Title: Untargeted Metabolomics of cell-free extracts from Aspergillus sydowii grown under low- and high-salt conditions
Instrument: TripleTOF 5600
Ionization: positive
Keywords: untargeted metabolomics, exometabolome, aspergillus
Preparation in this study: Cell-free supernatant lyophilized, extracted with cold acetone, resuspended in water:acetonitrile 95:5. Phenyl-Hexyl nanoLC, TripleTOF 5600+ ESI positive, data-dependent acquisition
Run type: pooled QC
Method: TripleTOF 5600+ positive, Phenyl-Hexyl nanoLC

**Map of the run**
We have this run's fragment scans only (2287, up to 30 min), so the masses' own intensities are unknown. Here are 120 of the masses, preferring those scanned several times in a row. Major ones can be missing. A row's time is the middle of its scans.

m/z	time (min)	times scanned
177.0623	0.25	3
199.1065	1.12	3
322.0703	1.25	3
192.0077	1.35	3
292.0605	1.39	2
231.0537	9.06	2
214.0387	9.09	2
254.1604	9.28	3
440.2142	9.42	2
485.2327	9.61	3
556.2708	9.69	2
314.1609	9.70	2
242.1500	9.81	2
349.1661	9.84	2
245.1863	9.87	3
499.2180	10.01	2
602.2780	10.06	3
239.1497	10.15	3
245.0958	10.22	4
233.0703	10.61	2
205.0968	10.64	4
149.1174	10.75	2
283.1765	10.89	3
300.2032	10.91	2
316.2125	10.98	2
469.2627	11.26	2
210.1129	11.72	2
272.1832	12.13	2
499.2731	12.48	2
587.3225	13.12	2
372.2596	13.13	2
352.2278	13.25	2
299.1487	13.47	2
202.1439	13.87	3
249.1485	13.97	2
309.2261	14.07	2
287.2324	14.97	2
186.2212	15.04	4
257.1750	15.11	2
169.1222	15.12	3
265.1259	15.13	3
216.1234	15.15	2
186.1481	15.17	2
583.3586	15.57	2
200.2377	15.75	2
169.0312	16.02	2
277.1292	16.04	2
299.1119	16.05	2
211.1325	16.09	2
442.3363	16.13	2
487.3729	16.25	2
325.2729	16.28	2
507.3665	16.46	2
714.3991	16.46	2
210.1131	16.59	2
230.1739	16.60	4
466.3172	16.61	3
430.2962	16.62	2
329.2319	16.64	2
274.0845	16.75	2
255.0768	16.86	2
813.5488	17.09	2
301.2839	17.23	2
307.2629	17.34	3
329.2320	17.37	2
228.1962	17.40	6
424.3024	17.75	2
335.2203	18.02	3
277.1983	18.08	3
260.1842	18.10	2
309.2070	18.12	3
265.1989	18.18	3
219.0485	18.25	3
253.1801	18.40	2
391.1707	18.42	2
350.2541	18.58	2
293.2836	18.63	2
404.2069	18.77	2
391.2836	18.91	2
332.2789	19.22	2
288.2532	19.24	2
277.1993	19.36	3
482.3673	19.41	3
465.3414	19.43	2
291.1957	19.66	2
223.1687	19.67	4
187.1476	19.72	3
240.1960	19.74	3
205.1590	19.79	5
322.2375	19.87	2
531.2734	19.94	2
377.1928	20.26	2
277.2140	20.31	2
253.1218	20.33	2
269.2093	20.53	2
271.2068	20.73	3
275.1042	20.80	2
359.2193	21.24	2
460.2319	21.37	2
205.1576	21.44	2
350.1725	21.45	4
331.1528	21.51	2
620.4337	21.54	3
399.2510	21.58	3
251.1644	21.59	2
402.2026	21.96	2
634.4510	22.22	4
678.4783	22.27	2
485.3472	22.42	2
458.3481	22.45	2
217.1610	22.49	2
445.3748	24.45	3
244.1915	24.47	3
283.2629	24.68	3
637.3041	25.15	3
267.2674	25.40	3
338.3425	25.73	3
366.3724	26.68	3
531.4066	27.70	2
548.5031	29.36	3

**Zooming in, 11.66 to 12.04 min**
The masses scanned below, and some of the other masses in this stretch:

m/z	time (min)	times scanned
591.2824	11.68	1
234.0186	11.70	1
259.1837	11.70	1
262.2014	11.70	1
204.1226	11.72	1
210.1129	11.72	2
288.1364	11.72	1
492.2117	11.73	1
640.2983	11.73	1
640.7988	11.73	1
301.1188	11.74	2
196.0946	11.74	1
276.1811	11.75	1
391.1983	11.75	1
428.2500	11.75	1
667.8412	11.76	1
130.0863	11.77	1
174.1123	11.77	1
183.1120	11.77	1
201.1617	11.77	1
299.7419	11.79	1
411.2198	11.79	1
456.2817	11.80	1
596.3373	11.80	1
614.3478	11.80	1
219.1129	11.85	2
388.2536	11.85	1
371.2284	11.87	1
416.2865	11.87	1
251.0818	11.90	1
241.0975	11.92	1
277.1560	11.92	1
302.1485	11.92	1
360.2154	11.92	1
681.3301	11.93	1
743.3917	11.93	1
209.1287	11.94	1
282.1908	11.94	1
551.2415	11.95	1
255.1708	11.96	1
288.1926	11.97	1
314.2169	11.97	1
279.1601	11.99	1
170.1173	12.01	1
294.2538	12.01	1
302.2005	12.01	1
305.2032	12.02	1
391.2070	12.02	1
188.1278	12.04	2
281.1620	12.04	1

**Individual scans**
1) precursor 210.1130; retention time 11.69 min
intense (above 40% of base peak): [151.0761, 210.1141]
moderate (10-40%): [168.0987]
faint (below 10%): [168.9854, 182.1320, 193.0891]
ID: Ion formula probably C11H16NO3+. This scan alone may not settle the call. Estimated probability 0.90.
Fragment ions:
  151.0761: C9H11O2+ loss of C2H5NO
  210.1141: C11H16NO3+ (precursor)

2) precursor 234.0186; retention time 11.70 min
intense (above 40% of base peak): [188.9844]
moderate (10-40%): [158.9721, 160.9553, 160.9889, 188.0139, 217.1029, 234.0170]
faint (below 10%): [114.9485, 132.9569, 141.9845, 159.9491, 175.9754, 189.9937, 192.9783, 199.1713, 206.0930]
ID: Reads as inorganic or metal-containing ion. Estimated probability 0.80.

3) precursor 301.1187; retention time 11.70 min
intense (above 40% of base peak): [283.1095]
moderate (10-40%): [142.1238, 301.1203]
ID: Tentatively 3,4,5-trihydroxy-1-(9H-pyrido[3,4-b]indol-1-yl)pentan-1-one, O=C(CC(O)C(O)CO)c1nccc2c1[nH]c1ccccc12 (C16H16N2O4, [M+H]+). Estimated probability 0.59. Likely class: Harmala alkaloids.
Structure candidates for C16H16N2O4 [M+H]+, most likely first:
  3,4,5-trihydroxy-1-(9H-pyrido[3,4-b]indol-1-yl)pentan-1-one, O=C(CC(O)C(O)CO)c1nccc2c1[nH]c1ccccc12, p=0.59
  3,4,5-trihydroxy-2-(9H-pyrido[3,4-b]indol-1-yl)pentanal, O=CC(c1nccc2c1[nH]c1ccccc12)C(O)C(O)CO, p=0.03
  other, p=0.38
Fragment ions:
  283.1095: C16H15N2O3+ loss of H2O
  301.1203: C16H17N2O4+ (precursor)

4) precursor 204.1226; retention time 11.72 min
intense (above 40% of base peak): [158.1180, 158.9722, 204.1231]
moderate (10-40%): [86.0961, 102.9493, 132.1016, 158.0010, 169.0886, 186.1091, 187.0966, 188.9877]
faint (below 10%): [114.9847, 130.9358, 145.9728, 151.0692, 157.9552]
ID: Ion formula probably C9H18NO4+.

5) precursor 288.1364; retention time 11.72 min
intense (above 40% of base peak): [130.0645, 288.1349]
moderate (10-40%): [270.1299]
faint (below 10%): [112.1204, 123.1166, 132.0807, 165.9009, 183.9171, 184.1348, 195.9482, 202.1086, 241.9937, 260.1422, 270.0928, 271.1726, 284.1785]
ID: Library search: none. Ranked ion formulas (unconfirmed): C12H22N3O3S+ 0.28; C20H18NO+ 0.13.

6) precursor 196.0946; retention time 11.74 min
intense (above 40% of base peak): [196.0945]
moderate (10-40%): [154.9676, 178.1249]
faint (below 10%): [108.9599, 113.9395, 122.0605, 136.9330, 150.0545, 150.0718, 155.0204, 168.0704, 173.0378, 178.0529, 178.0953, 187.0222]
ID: Ion formula C8H15NNaO3+; adduct and structure open. This ion alone may not settle the call.

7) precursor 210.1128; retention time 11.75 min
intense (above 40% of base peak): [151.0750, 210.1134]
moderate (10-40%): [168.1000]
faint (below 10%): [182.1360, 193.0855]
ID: Ion formula probably C11H16NO3+. This scan alone may not settle the call. Estimated probability 0.90.
Fragment ions:
  151.0750: C9H11O2+ loss of C2H5NO
  193.0855: C11H13O3+ loss of NH3
  210.1134: C11H16NO3+ (precursor)

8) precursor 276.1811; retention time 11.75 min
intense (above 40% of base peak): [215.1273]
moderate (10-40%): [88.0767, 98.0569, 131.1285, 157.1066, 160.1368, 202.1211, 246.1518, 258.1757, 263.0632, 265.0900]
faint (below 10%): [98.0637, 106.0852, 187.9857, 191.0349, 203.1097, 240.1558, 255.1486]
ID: C13H26NO5+; most likely C13H25NO5 as [M+H]+. No structure assigned. Estimated probability 0.77.
Structure candidates for C13H25NO5 [M+H]+, most likely first:
  O=C(O)CCCCCCCC(=O)N(CCO)CCO (in silico), p=0.19
  other, p=0.81
Fragment ions:
  88.0767: C4H10NO+ loss of C9H16O4
  106.0852: C4H12NO2+ loss of C9H14O3
  215.1273: C11H19O4+ loss of C2H7NO

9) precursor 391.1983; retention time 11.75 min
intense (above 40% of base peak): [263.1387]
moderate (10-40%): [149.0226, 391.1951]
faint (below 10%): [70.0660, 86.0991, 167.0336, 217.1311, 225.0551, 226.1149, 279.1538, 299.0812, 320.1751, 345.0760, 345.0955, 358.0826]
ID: C19H27N4O5+; most likely C19H26N4O5 as [M+H]+. No structure assigned. This scan alone may not settle the call. Estimated probability 0.91.
Structure candidates for C19H26N4O5 [M+H]+, most likely first:
  CC(N)C(=O)NCC(=O)N1CCCC1C(=O)NC(Cc1ccccc1)C(=O)O (in silico), p=0.20
  other, p=0.80
Fragment ions:
  70.0660: C4H8N+
  167.0336: C8H7O4+
  217.1311: C8H17N4O3+ loss of C11H10O2
  263.1387: C14H19N2O3+ loss of C5H8N2O2
  391.1951: C19H27N4O5+ (precursor)

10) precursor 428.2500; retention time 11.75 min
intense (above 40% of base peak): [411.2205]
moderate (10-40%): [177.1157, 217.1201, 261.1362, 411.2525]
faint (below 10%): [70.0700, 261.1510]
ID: Ion formula probably C18H38NO10+. This ion alone may not settle the call. Estimated probability 0.74.
Fragment ions:
  411.2205: C18H35O10+ loss of NH3

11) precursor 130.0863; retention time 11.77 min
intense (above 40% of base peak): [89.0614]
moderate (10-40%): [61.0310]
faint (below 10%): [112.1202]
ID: Ion formula C6H12NO2+; adduct and structure open. Estimated probability 1.00.
Fragment ions:
  89.0614: C4H9O2+ loss of C2H3N

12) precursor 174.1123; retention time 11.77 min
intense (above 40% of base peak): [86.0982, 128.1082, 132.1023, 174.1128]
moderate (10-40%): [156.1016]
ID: [M+H]+ of C8H15NO3; a weak lead is N-acetyl-l-leucine, CC(=O)NC(CC(C)C)C(=O)O or something close to it. Estimated probability 0.52. Likely class: Carboxylic acids and derivatives.
Fragment ions:
  86.0982: C5H12N+ loss of C3H4O3
  128.1082: C7H14NO+ loss of CH2O2
  132.1023: C6H14NO2+ loss of C2H2O
  156.1016: C8H14NO2+ loss of H2O
  174.1128: C8H16NO3+ (precursor)

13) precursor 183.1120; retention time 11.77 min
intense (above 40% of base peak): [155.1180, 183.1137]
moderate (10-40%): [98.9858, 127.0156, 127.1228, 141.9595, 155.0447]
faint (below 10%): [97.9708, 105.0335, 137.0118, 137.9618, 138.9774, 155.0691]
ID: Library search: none. No formula scored well. Mass differences fit CO to 155.1180. Small ions: 127.1228 C7H15N2+.

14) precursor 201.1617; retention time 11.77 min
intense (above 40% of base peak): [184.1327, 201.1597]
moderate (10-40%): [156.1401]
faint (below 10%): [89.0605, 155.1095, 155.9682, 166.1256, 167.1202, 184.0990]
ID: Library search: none. Ranked ion formulas (unconfirmed): C10H21N2O2+ 0.46. Mass differences fit CH3NO to 156.1401. Small ions: 156.1401 C9H18NO+, 89.0605 C4H9O2+.

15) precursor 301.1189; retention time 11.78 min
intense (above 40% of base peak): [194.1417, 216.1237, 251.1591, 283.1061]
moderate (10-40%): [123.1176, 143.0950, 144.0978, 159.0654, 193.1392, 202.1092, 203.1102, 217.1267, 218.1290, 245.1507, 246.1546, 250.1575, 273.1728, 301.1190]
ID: Ion formula C16H17N2O4+; adduct and structure open. This scan alone may not settle the call.

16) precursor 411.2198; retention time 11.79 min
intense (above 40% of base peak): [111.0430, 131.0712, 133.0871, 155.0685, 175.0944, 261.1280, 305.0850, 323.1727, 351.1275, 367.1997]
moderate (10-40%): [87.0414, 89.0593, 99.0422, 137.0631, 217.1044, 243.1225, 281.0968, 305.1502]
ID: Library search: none. No formula scored well. Small ions: 89.0593 C4H9O2+. Often a marker: 89.0593 (polyethylene glycol unit); isomers are possible.

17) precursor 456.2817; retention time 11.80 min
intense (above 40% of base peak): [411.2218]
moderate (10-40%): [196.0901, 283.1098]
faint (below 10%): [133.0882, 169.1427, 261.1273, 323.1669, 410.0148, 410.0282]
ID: Ion formula probably C20H42NO10+. This ion alone may not settle the call. Estimated probability 0.54.
Fragment ions:
  411.2218: C18H35O10+ loss of C2H7N

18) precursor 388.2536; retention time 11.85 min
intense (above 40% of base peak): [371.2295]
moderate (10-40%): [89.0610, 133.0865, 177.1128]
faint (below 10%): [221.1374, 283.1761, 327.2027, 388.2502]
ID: C16H34O9, seen as [M+NH4]+; assigned to Octaethylene glycol, OCCOCCOCCOCCOCCOCCOCCOCCO. Estimated probability 0.91.
Structure candidates for C16H34O9 [M+NH4]+, most likely first:
  Octaethylene glycol, OCCOCCOCCOCCOCCOCCOCCOCCO, p=0.91
  other, p=0.09
Fragment ions:
  89.0610: C4H9O2+ (piece *CCOCCO)
  133.0865: C6H13O3+ (piece *CCOCCOCCO)
  177.1128: C8H17O4+ (piece *CCOCCOCCOCCO)
  283.1761: C12H27O7+ (piece *OCCOCCOCCOCCOCCOCCO)
  327.2027: C14H31O8+ (piece *OCCOCCOCCOCCOCCOCCOCCO)
  371.2295: C16H35O9+ loss of NH3

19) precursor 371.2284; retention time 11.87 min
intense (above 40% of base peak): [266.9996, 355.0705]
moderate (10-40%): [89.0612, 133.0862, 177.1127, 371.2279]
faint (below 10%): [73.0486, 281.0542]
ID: Appears at about the same time as scan 18, and together they fit one molecule, C16H34O9, as [M+NH4]+ there and [M+H]+ here. From this scan alone: Reads as siloxane background ion. Estimated probability 0.95.

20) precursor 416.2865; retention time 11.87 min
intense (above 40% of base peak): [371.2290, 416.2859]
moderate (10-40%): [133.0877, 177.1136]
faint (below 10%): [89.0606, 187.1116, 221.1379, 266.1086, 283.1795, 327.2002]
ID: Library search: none. No formula scored well. Mass differences fit C2H7N to 371.2290. Small ions: 89.0606 C4H9O2+.

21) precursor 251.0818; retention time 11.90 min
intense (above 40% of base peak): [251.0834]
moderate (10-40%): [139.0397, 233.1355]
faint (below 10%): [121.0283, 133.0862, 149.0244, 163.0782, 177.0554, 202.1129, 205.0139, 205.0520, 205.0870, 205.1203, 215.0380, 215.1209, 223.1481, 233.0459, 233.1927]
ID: C10H16N2NaO2S+; most likely C10H16N2O2S as [M+Na]+. No structure assigned. This ion alone may not settle the call. Estimated probability 0.84.
Fragment ions:
  121.0283: C7H5O2+
  163.0782: C7H15O2S+ loss of C3HN2Na
  251.0834: C10H16N2NaO2S+ (precursor)

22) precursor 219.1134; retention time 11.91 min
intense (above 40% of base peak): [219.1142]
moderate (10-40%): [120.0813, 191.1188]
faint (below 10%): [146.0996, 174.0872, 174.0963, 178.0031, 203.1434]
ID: C12H15N2O2+; most likely C12H14N2O2 as [M+H]+. No structure assigned. Estimated probability 0.80.
Structure candidates for C12H14N2O2 [M+H]+, most likely first:
  Cyclo(L-Phe-Ala), CC1NC(=O)C(Cc2ccccc2)NC1=O, p=0.48
  other, p=0.52
Fragment ions:
  120.0813: C8H10N+ loss of C4H5NO2
  191.1188: C11H15N2O+ loss of CO
  219.1142: C12H15N2O2+ (precursor)

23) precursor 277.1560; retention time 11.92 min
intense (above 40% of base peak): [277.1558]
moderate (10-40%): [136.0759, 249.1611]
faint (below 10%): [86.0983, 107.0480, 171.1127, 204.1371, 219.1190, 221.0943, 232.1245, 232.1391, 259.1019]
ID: Level 3: C15H20N2O3 | [M+H]+ | Cyclo(Tyr-Leu) or isomer | CC(C)CC1NC(=O)C(Cc2ccc(O)cc2)NC1=O.
Fragment ions:
  86.0983: C5H12N+ loss of C10H9NO3
  107.0480: C7H7O+ loss of C8H14N2O2
  136.0759: C8H10NO+ loss of C7H11NO2
  171.1127: C8H15N2O2+ loss of C7H6O
  249.1611: C14H21N2O2+ loss of CO
  277.1558: C15H21N2O3+ (precursor)

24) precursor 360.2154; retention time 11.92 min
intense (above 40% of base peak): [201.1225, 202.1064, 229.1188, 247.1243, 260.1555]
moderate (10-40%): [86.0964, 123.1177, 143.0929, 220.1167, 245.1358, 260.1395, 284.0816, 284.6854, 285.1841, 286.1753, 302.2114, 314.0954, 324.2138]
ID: Ion formula probably C16H30N3O6+. This scan alone may not settle the call. Estimated probability 0.58.
Fragment ions:
  86.0964: C5H12N+
  123.1177: C9H15+
  201.1225: C9H17N2O3+ loss of C7H13NO3
  202.1064: C9H16NO4+ loss of C7H14N2O2
  220.1167: C9H18NO5+ loss of C7H12N2O
  229.1188: C10H17N2O4+ loss of C6H13NO2
  260.1395: C14H18N3O2+
  285.1841: C14H25N2O4+ loss of C2H5NO2
  286.1753: C13H24N3O4+ loss of C3H6O2
  302.2114: C14H28N3O4+ loss of C2H2O2

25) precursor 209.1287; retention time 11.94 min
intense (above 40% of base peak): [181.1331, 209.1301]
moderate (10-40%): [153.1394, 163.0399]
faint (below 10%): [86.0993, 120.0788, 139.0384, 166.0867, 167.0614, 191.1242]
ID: Ion formula probably C11H17N2O2+. Estimated probability 0.85.
Fragment ions:
  153.1394: C9H17N2+ loss of C2O2
  166.0867: C9H12NO2+ loss of C2H5N
  181.1331: C10H17N2O+ loss of CO
  209.1301: C11H17N2O2+ (precursor)

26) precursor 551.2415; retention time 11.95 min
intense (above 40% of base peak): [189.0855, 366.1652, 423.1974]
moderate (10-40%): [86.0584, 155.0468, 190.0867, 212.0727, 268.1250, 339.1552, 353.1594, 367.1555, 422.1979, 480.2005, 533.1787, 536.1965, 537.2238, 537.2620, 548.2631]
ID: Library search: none. No formula scored well. Mass differences fit C5H7NO3 to 422.1979.

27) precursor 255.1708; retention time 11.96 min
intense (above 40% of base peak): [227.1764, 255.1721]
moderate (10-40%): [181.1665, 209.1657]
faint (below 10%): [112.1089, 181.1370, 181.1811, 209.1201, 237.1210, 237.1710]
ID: C13H23N2O3+; most likely C13H22N2O3 as [M+H]+. No structure assigned. Estimated probability 0.73.
Fragment ions:
  209.1201: C12H17O3+ loss of CH6N2
  209.1657: C12H21N2O+ loss of CH2O2
  227.1764: C12H23N2O2+ loss of CO
  255.1721: C13H23N2O3+ (precursor)

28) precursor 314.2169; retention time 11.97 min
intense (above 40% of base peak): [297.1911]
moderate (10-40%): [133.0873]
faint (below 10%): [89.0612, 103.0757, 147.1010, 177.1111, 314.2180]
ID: C13H32NO7+; most likely C13H28O7 as [M+NH4]+. No structure assigned. Estimated probability 0.97.
Structure candidates for C13H28O7 [M+NH4]+, most likely first:
  hexaethylene glycol monomethyl ether, COCCOCCOCCOCCOCCOCCO, p=0.45
  other, p=0.55
Fragment ions:
  89.0612: C4H9O2+
  103.0757: C5H11O2+
  133.0873: C6H13O3+
  147.1010: C7H15O3+
  297.1911: C13H29O7+ loss of NH3
  314.2180: C13H32NO7+ (precursor)

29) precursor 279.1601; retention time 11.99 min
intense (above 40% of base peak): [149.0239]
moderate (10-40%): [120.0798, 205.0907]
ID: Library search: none. Ranked ion formulas (unconfirmed): C16H23O4+ 0.67. If right, neutral C16H22O4, [M+H]+.

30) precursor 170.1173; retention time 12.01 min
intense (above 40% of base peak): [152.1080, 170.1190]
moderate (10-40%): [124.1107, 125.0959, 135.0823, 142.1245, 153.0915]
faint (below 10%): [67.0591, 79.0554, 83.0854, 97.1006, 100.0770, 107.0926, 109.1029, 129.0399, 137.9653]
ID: Ion formula C9H16NO2+; adduct and structure open. Estimated probability 1.00.
Fragment ions:
  79.0554: C6H7+ loss of C3H9NO2
  83.0854: C6H11+ loss of C3H5NO2
  97.1006: C7H13+ loss of C2H3NO2
  100.0770: C5H10NO+ loss of C4H6O
  109.1029: C8H13+ loss of CH3NO2
  125.0959: C8H13O+ loss of CH3NO
  135.0823: C9H11O+ loss of H2O + NH3
  142.1245: C8H16NO+ loss of CO
  152.1080: C9H14NO+ loss of H2O
  153.0915: C9H13O2+ loss of NH3
  170.1190: C9H16NO2+ (precursor)

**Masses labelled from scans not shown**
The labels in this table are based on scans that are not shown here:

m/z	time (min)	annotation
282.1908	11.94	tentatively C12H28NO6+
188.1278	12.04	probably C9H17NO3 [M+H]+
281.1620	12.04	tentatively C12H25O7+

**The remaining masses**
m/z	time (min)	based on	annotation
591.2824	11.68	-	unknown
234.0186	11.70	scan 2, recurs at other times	probably an inorganic or metal-containing ion (perhaps background, or a peak's tail)
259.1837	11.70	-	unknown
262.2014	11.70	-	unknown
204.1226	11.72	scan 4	tentatively C9H18NO4+
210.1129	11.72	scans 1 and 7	tentatively C11H16NO3+
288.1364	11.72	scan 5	unknown
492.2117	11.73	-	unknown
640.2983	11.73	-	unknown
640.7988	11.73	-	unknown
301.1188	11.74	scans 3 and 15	tentatively 3,4,5-trihydroxy-1-(9H-pyrido[3,4-b]indol-1-yl)pentan-1-one, C16H16N2O4 [M+H]+
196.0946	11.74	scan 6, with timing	probably [M+Na]+ of the molecule that gives 174.1123 (tentatively N-acetyl-l-leucine or an isomer)
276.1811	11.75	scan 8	probably C13H25NO5 [M+H]+
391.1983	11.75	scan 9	probably C19H26N4O5 [M+H]+
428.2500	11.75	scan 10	tentatively C18H38NO10+
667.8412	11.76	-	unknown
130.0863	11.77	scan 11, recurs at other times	C6H12NO2+ (perhaps background, or a peak's tail)
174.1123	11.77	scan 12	tentatively N-acetyl-l-leucine or an isomer, C8H15NO3 [M+H]+
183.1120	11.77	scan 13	unknown
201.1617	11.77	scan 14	unknown
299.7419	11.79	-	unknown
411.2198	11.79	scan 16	unknown
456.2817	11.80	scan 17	tentatively C20H42NO10+
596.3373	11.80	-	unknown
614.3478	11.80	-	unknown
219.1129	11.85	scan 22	probably C12H14N2O2 [M+H]+
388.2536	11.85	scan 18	Octaethylene glycol, C16H34O9 [M+NH4]+, usually a lab contaminant
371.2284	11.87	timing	probably [M+H]+ of the molecule that gives 388.2536 (Octaethylene glycol), usually a lab contaminant
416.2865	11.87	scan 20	unknown
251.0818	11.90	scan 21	probably C10H16N2O2S [M+Na]+
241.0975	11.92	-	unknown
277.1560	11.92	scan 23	tentatively Cyclo(Tyr-Leu) or an isomer, C15H20N2O3 [M+H]+
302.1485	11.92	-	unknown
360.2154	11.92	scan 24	tentatively C16H30N3O6+
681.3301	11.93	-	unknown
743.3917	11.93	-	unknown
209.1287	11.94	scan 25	tentatively C11H17N2O2+
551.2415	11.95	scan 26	unknown
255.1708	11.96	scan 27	probably C13H22N2O3 [M+H]+
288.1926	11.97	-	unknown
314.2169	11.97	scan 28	probably C13H28O7 [M+NH4]+
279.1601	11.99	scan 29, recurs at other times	unknown (perhaps background, or a peak's tail)
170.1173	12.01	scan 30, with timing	probably [M+H-H2O]+ of the molecule that gives 188.1278 (C9H17NO3)
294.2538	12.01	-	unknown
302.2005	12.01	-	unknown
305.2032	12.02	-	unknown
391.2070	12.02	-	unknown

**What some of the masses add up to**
- At 11.77 min, 2 masses probably come from one molecule, tentatively N-acetyl-l-leucine or an isomer (C8H15NO3): 174.1123 [M+H]+ and 196.0946 [M+Na]+.
- At 11.85 min, 2 masses probably come from one molecule, Octaethylene glycol (C16H34O9), usually a lab contaminant: 388.2536 [M+NH4]+ and 371.2284 [M+H]+.
- At 12.04 min, 2 masses probably come from one molecule, C9H17NO3: 188.1278 [M+H]+ and 170.1173 [M+H-H2O]+.